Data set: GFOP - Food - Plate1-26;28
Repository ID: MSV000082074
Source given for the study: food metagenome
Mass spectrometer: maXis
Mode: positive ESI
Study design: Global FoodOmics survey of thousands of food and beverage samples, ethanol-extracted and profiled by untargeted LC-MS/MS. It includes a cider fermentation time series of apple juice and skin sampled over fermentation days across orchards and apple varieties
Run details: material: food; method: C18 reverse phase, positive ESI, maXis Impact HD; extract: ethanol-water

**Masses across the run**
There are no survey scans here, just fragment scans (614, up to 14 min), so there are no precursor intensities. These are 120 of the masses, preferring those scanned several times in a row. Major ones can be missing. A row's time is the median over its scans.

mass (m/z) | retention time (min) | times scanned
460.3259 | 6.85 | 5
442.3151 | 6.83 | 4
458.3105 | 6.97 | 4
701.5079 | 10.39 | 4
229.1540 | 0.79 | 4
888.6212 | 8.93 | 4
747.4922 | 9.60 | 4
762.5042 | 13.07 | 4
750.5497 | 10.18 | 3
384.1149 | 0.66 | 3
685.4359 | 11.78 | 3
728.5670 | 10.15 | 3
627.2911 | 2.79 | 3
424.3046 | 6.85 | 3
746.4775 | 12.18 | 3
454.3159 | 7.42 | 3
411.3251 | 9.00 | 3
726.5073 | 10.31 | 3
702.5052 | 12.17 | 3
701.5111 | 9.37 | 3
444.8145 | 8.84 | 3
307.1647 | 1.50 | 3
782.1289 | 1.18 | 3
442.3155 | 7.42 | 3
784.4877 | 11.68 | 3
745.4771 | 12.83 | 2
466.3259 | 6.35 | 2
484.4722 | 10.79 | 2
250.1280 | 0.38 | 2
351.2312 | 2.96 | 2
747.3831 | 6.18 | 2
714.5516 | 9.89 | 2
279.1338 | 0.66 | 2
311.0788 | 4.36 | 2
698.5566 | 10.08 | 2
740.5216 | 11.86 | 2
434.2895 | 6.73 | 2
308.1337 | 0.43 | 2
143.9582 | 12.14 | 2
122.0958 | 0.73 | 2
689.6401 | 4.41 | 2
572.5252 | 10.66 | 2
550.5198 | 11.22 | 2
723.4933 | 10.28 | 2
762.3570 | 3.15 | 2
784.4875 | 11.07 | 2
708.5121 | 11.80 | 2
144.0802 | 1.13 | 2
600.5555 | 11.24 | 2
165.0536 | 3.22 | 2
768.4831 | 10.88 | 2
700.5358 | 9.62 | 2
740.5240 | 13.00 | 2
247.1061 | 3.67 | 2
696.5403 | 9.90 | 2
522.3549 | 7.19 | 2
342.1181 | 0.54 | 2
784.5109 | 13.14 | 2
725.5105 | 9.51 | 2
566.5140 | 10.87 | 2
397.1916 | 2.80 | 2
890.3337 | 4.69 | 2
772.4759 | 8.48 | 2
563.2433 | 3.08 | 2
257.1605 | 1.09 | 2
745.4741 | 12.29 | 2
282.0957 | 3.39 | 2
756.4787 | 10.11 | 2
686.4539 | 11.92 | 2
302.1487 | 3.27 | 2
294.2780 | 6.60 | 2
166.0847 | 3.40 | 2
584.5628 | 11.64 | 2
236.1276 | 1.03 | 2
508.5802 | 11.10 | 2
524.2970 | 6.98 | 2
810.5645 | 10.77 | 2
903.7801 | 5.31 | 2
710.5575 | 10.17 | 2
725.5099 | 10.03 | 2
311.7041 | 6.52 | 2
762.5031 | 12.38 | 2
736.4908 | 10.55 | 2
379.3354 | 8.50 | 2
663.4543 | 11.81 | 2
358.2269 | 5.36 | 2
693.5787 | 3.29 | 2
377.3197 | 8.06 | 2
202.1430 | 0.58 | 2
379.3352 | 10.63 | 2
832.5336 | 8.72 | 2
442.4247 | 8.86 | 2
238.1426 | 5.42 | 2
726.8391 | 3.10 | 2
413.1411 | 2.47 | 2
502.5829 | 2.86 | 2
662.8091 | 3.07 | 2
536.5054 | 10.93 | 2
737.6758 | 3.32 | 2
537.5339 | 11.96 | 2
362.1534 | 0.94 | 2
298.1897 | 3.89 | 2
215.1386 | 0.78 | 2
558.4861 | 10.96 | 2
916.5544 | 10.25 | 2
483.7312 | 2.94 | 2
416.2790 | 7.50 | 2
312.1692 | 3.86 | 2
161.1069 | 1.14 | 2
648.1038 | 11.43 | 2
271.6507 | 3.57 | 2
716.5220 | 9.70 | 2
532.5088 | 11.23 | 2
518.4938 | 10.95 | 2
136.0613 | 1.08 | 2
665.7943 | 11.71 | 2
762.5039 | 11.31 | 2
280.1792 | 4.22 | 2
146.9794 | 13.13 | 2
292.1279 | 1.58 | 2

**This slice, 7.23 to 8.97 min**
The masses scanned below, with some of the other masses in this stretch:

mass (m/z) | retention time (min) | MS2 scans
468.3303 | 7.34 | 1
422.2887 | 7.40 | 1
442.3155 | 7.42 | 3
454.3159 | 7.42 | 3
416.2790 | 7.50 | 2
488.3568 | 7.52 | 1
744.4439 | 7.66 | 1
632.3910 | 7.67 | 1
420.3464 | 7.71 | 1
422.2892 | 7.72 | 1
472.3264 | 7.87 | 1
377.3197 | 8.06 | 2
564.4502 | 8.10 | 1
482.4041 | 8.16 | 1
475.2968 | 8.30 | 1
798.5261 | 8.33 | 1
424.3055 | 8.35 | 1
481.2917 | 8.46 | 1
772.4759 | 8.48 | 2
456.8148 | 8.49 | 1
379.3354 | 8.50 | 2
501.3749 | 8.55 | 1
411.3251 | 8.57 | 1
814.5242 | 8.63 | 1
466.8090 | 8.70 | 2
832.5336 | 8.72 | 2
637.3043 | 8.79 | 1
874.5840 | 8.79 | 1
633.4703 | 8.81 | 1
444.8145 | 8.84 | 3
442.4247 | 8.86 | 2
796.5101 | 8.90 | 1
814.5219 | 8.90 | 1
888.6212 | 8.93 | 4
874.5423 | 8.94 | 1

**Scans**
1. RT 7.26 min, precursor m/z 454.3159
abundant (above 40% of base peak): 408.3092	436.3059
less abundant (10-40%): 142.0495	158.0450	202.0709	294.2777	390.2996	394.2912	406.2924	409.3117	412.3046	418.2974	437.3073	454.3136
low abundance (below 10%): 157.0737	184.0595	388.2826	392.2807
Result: Ion formula probably C25H44NO6+.
Peak assignments: 454.3136 C25H44NO6+ (precursor); 436.3059 C25H42NO5+ loss of H2O; 418.2974 C25H40NO4+ loss of 2 H2O; 412.3046 C23H42NO5+ loss of C2H2O; 408.3092 C24H42NO4+ loss of CH2O2; 406.2924 C24H40NO4+ loss of CH4O2; 394.2912 C23H40NO4+ loss of C2H4O2; 392.2807 C23H38NO4+ loss of C2H6O2; 390.2996 C24H40NO3+ loss of CH2O2 + H2O; 388.2826 C24H38NO3+; 294.2777 C19H36NO+; 202.0709 C8H12NO5+; 184.0595 C8H10NO4+; 158.0450 C6H8NO4+; 142.0495 C6H8NO3+

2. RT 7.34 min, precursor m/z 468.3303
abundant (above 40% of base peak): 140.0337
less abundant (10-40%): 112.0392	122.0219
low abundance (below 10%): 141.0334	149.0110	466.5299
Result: By mass alone: 140.0337 C6H6NO3+, 112.0392 C5H6NO2+.

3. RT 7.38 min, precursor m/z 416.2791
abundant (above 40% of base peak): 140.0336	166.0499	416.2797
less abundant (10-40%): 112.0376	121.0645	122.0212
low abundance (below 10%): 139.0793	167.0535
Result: Ion formula probably C18H43NO7P+. Another ion of the same compound would help confirm this.

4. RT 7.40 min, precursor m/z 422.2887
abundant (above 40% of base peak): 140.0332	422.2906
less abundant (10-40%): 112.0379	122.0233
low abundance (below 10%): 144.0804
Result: Composition C24H40NO5+; not identified further.
Peak assignments: 422.2906 C24H40NO5+ (precursor); 144.0804 C10H10N+; 140.0332 C6H6NO3+; 122.0233 C6H4NO2+; 112.0379 C5H6NO2+
Ranked candidates for C24H39NO5 [M+H]+: 18-(4-nitrophenoxy)octadecanoic acid, O=C(O)CCCCCCCCCCCCCCCCCOc1ccc([N+](=O)[O-])cc1: 0.13; none of these: 0.87

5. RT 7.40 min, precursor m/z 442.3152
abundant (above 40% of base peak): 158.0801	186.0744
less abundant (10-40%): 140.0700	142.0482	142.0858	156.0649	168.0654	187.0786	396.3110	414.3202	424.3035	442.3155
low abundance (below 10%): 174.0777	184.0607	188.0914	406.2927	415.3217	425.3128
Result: Ion formula probably C24H44NO6+.
Peak assignments: 442.3155 C24H44NO6+ (precursor); 424.3035 C24H42NO5+ loss of H2O; 414.3202 C23H44NO5+ loss of CO; 406.2927 C24H40NO4+ loss of 2 H2O; 396.3110 C23H42NO4+ loss of CH2O2; 188.0914 C8H14NO4+; 186.0744 C8H12NO4+; 184.0607 C8H10NO4+; 168.0654 C8H10NO3+; 158.0801 C7H12NO3+; 156.0649 C7H10NO3+; 142.0858 C7H12NO2+; 142.0482 C6H8NO3+; 140.0700 C7H10NO2+

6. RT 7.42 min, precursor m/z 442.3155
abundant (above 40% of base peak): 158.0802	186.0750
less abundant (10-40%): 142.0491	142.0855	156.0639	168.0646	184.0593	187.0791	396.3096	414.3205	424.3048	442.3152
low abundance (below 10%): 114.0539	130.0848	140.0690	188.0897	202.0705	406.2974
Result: Ion formula probably C24H44NO6+.
Peak assignments: 442.3152 C24H44NO6+ (precursor); 424.3048 C24H42NO5+ loss of H2O; 414.3205 C23H44NO5+ loss of CO; 406.2974 C24H40NO4+ loss of 2 H2O; 396.3096 C23H42NO4+ loss of CH2O2; 202.0705 C8H12NO5+; 188.0897 C8H14NO4+; 186.0750 C8H12NO4+; 184.0593 C8H10NO4+; 168.0646 C8H10NO3+; 158.0802 C7H12NO3+; 156.0639 C7H10NO3+; 142.0855 C7H12NO2+; 142.0491 C6H8NO3+; 140.0690 C7H10NO2+; 130.0848 C6H12NO2+; 114.0539 C5H8NO2+

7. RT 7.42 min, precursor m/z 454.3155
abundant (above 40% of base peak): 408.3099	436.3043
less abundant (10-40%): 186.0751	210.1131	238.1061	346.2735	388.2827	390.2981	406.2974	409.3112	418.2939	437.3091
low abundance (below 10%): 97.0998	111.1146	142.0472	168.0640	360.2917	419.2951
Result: Ion formula probably C25H44NO6+.
Peak assignments: 436.3043 C25H42NO5+ loss of H2O; 418.2939 C25H40NO4+ loss of 2 H2O; 408.3099 C24H42NO4+ loss of CH2O2; 406.2974 C24H40NO4+ loss of CH4O2; 390.2981 C24H40NO3+ loss of CH2O2 + H2O; 388.2827 C24H38NO3+; 360.2917 C23H38NO2+ loss of C2H6O4; 346.2735 C22H36NO2+; 238.1061 C12H16NO4+; 210.1131 C11H16NO3+; 186.0751 C8H12NO4+; 168.0640 C8H10NO3+; 97.0998 C7H13+

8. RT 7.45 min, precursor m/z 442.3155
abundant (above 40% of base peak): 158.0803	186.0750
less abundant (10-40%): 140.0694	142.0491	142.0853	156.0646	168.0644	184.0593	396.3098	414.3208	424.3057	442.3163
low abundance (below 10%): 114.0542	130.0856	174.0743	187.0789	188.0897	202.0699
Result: Ion formula probably C24H44NO6+.
Peak assignments: 442.3163 C24H44NO6+ (precursor); 424.3057 C24H42NO5+ loss of H2O; 414.3208 C23H44NO5+ loss of CO; 396.3098 C23H42NO4+ loss of CH2O2; 202.0699 C8H12NO5+; 188.0897 C8H14NO4+; 186.0750 C8H12NO4+; 184.0593 C8H10NO4+; 174.0743 C7H12NO4+; 168.0644 C8H10NO3+; 158.0803 C7H12NO3+; 156.0646 C7H10NO3+; 142.0853 C7H12NO2+; 142.0491 C6H8NO3+; 140.0694 C7H10NO2+; 130.0856 C6H12NO2+; 114.0542 C5H8NO2+

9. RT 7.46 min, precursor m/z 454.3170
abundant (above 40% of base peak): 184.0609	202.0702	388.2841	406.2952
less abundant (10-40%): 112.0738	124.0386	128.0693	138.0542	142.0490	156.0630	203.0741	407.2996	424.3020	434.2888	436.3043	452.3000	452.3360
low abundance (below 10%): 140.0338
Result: Ion formula probably C25H44NO6+. This scan alone may not settle the call.
Peak assignments: 436.3043 C25H42NO5+ loss of H2O; 424.3020 C24H42NO5+ loss of CH2O; 406.2952 C24H40NO4+ loss of CH4O2; 388.2841 C24H38NO3+; 202.0702 C8H12NO5+; 184.0609 C8H10NO4+; 142.0490 C6H8NO3+; 140.0338 C6H6NO3+; 138.0542 C7H8NO2+; 128.0693 C6H10NO2+; 124.0386 C6H6NO2+; 112.0738 C6H10NO+

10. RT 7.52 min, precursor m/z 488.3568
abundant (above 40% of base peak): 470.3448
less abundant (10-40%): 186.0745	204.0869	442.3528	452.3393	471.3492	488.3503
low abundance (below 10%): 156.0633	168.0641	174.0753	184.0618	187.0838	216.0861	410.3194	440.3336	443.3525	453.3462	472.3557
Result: Ion C26H50NO7+, likely [M+H]+ of C26H49NO7; structure open.
Peak assignments: 488.3503 C26H50NO7+ (precursor); 470.3448 C26H48NO6+ loss of H2O; 452.3393 C26H46NO5+ loss of 2 H2O; 442.3528 C25H48NO5+ loss of CH2O2; 440.3336 C25H46NO5+ loss of CH4O2; 216.0861 C9H14NO5+; 204.0869 C8H14NO5+; 186.0745 C8H12NO4+; 174.0753 C7H12NO4+; 168.0641 C8H10NO3+; 156.0633 C7H10NO3+

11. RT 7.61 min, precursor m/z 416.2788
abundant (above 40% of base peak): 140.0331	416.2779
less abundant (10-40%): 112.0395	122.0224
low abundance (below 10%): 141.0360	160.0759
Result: Ion formula probably C23H39NNaO4+. Another ion of the same compound would help confirm this.
Peak assignments: 416.2779 C23H39NNaO4+ (precursor); 160.0759 C10H10NO+; 140.0331 C6H6NO3+; 122.0224 C6H4NO2+; 112.0395 C5H6NO2+

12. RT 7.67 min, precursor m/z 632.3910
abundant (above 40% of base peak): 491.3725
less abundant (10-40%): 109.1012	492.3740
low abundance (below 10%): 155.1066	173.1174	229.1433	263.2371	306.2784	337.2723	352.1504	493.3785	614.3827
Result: Composition C32H59NO9P+; not identified further.
Peak assignments: 491.3725 C30H51O5+; 263.2371 C18H31O+; 173.1174 C9H17O3+; 155.1066 C9H15O2+; 109.1012 C8H13+

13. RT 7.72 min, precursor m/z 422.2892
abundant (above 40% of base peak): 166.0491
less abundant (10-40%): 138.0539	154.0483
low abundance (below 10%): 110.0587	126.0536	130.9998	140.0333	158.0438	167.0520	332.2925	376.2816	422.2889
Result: Ion formula probably C24H40NO5+.
Peak assignments: 422.2889 C24H40NO5+ (precursor); 166.0491 C8H8NO3+; 154.0483 C7H8NO3+; 138.0539 C7H8NO2+; 126.0536 C6H8NO2+; 110.0587 C6H8NO+

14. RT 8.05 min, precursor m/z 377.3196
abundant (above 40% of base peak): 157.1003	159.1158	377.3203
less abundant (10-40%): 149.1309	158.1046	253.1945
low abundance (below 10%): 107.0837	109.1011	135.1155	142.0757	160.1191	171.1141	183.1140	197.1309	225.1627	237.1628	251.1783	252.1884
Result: Ion formula probably C28H41+.
Peak assignments: 377.3203 C28H41+ (precursor); 253.1945 C19H25+; 251.1783 C19H23+; 237.1628 C18H21+; 225.1627 C17H21+; 197.1309 C15H17+; 159.1158 C12H15+; 157.1003 C12H13+; 149.1309 C11H17+; 135.1155 C10H15+; 109.1011 C8H13+; 107.0837 C8H11+

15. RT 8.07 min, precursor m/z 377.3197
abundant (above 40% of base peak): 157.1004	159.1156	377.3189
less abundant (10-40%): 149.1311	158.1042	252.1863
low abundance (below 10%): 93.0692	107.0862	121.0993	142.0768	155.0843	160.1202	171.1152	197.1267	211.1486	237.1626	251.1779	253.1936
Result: Ion formula probably C28H41+.
Peak assignments: 377.3189 C28H41+ (precursor); 253.1936 C19H25+; 251.1779 C19H23+; 237.1626 C18H21+; 211.1486 C16H19+; 171.1152 C13H15+; 159.1156 C12H15+; 157.1004 C12H13+; 155.0843 C12H11+; 149.1311 C11H17+; 121.0993 C9H13+; 107.0862 C8H11+; 93.0692 C7H9+

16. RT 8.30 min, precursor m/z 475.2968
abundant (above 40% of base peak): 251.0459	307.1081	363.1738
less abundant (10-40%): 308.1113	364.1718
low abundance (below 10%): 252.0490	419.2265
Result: Ion C28H44O4P+, likely [M+H]+ of C28H43O4P; structure open. Class: Organic phosphoric acids and derivatives.
Peak assignments: 363.1738 C20H28O4P+; 307.1081 C16H20O4P+

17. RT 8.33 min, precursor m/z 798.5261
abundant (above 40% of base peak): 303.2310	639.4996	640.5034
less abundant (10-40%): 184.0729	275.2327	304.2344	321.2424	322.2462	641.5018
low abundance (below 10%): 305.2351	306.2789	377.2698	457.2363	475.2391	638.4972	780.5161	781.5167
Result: Ion formula probably C43H77NO10P+.
Peak assignments: 780.5161 C43H75NO9P+ loss of H2O; 640.5034 C37H71NO5P+; 321.2424 C20H33O3+; 306.2789 C20H36NO+; 303.2310 C20H31O2+; 184.0729 C5H15NO4P+

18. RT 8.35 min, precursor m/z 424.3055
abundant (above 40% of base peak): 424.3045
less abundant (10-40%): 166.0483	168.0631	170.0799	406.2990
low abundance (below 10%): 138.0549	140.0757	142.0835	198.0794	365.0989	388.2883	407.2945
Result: Ion formula probably C24H42NO5+.

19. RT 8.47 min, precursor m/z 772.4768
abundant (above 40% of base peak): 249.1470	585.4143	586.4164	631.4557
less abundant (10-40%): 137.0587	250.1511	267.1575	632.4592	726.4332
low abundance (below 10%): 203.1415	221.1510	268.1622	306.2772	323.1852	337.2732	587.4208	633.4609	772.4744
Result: Neutral losses: C2H6O to 726.4332, C2H8NO4P to 631.4557.

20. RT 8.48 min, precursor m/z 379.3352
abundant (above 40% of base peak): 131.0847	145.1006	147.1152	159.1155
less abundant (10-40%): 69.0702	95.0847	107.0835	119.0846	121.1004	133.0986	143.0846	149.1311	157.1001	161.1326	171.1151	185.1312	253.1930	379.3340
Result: Composition C28H43+; not identified further. Class: Steroids and steroid derivatives.
Peak assignments: 379.3340 C28H43+ (precursor); 253.1930 C19H25+; 185.1312 C14H17+; 171.1151 C13H15+; 161.1326 C12H17+; 159.1155 C12H15+; 157.1001 C12H13+; 149.1311 C11H17+; 147.1152 C11H15+; 145.1006 C11H13+; 143.0846 C11H11+; 131.0847 C10H11+; 121.1004 C9H13+; 119.0846 C9H11+; 107.0835 C8H11+; 95.0847 C7H11+; 69.0702 C5H9+

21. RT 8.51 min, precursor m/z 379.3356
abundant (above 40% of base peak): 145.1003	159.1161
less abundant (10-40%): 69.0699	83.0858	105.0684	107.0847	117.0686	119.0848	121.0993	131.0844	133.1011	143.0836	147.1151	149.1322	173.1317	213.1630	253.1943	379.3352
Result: Composition C28H43+; not identified further.
Peak assignments: 379.3352 C28H43+ (precursor); 253.1943 C19H25+; 213.1630 C16H21+; 173.1317 C13H17+; 159.1161 C12H15+; 149.1322 C11H17+; 147.1151 C11H15+; 145.1003 C11H13+; 143.0836 C11H11+; 133.1011 C10H13+; 131.0844 C10H11+; 121.0993 C9H13+; 119.0848 C9H11+; 117.0686 C9H9+; 107.0847 C8H11+; 105.0684 C8H9+; 83.0858 C6H11+; 69.0699 C5H9+

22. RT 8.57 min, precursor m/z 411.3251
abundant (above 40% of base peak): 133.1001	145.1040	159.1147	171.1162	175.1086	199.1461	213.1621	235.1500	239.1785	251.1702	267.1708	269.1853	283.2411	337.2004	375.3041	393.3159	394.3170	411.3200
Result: Ion formula probably C28H43O2+. Class: Steroids and steroid derivatives.
Peak assignments: 411.3200 C28H43O2+ (precursor); 393.3159 C28H41O+ loss of H2O; 375.3041 C28H39+ loss of 2 H2O; 283.2411 C21H31+; 267.1708 C19H23O+; 239.1785 C18H23+; 213.1621 C16H21+; 199.1461 C15H19+; 171.1162 C13H15+; 159.1147 C12H15+; 133.1001 C10H13+

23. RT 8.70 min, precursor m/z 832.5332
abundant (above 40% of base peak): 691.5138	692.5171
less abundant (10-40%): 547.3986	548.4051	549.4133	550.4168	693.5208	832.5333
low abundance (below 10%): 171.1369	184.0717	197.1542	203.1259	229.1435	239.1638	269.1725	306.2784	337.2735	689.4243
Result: Ion formula probably C43H79NO12P+.
Peak assignments: 832.5333 C43H79NO12P+ (precursor); 691.5138 C41H71O8+; 549.4133 C33H57O6+; 548.4051 C29H59NO6P+; 547.3986 C33H55O6+; 337.2735 C21H37O3+; 306.2784 C20H36NO+; 239.1638 C14H23O3+; 171.1369 C10H19O2+
Ranked candidates for C43H78NO12P [M+H]+: PE(18:1(11Z)/6 keto-PGF1alpha), CCCCCCC=CCCCCCCCCCC(=O)OCC(COP(=O)(O)OCCN)OC(=O)CCCCC(=O)CC1C(O)CC(O)C1C=CC(O)CCCCC: 0.15; CCCCCCCCCCCCCCCCCC(=O)OCC(COP(=O)(O)OCCN)OC(=O)CCCC=CCC1C2CC(OO2)C1C=CC(CCCCC)OO: 0.05; none of these: 0.80

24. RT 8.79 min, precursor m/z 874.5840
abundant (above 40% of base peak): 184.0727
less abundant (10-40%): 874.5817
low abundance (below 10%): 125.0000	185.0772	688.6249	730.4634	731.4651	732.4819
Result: Likely the lipid PC 42:8;O (C50H84NO9P, [M+H]+).
Peak assignments: 874.5817 C50H85NO9P+ (precursor); 731.4651 C42H68O8P+; 184.0727 C5H15NO4P+

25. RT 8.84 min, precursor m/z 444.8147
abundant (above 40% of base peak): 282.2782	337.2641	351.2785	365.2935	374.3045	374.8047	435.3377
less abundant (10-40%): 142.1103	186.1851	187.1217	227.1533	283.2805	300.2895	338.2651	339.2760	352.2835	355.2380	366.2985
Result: No confident match or formula.

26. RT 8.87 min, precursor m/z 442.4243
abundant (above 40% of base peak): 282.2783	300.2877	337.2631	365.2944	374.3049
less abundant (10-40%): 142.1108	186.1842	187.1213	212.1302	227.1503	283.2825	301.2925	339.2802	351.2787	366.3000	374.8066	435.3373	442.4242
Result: Unassigned.

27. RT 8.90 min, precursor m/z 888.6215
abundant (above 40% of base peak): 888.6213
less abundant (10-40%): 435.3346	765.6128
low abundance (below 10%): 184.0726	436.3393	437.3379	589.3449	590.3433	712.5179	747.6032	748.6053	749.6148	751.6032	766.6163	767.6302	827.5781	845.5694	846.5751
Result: Neutral losses: C3H6 to 846.5751, C2H8NO4P to 747.6032.

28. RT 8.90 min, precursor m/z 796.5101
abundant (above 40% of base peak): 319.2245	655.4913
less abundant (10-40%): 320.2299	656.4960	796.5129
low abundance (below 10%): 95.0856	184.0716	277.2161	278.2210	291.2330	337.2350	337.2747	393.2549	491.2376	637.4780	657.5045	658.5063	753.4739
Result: Composition C43H75NO10P+; not identified further. Class: Glycerophospholipids.
Peak assignments: 796.5129 C43H75NO10P+ (precursor); 655.4913 C41H67O6+; 337.2350 C20H33O4+; 319.2245 C20H31O3+; 291.2330 C19H31O2+; 277.2161 C18H29O2+; 184.0716 C5H15NO4P+

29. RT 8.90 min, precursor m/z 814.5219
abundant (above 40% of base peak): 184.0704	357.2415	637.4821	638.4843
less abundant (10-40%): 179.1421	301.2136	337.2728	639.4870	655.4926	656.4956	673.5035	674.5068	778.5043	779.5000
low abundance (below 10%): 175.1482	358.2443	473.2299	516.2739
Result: Ion formula probably C43H77NO11P+.
Peak assignments: 674.5068 C37H73NO7P+; 673.5035 C41H69O7+; 473.2299 C23H38O8P+; 337.2728 C21H37O3+; 301.2136 C20H29O2+; 179.1421 C12H19O+; 175.1482 C13H19+

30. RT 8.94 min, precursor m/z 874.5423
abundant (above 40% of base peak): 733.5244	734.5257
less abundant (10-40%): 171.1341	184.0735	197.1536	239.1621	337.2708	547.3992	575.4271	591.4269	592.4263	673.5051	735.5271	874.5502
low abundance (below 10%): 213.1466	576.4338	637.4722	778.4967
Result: Ion formula probably C43H82NNaO13P+. Another ion of the same compound would help confirm this.
Peak assignments: 591.4269 C35H59O7+; 197.1536 C12H21O2+

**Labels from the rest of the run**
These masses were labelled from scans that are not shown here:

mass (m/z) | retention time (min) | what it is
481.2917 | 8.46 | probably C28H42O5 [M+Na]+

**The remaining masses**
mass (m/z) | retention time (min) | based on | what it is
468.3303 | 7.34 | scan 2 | unlabelled
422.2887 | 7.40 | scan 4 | C24H40NO5+
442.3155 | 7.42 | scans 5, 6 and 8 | tentatively C24H44NO6+
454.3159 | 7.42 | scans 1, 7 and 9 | tentatively C25H44NO6+
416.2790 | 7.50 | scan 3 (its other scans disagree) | tentatively C18H43NO7P+
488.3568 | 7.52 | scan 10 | probably C26H49NO7 [M+H]+
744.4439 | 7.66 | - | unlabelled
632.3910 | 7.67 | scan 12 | C32H59NO9P+
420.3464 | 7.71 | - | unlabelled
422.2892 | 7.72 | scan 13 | tentatively C24H40NO5+
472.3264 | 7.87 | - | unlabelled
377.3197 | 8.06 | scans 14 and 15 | tentatively C28H41+
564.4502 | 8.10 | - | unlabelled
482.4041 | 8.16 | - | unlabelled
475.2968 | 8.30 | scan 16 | probably C28H43O4P [M+H]+
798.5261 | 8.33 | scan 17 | tentatively C43H77NO10P+
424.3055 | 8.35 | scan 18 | tentatively C24H42NO5+
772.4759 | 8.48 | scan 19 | unlabelled
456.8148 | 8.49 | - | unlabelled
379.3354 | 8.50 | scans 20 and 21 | C28H43+
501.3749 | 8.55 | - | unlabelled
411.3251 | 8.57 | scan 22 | tentatively C28H43O2+
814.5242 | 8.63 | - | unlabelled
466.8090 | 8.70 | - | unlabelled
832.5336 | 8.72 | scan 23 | tentatively C43H79NO12P+
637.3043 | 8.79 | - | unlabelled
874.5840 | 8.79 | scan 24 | likely PC 42:8;O, C50H84NO9P [M+H]+
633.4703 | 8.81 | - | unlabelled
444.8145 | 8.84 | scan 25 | unlabelled
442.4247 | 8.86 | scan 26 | unlabelled
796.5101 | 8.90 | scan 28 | C43H75NO10P+
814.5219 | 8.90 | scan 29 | tentatively C43H77NO11P+
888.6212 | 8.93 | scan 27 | unlabelled
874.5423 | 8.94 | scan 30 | tentatively C43H82NNaO13P+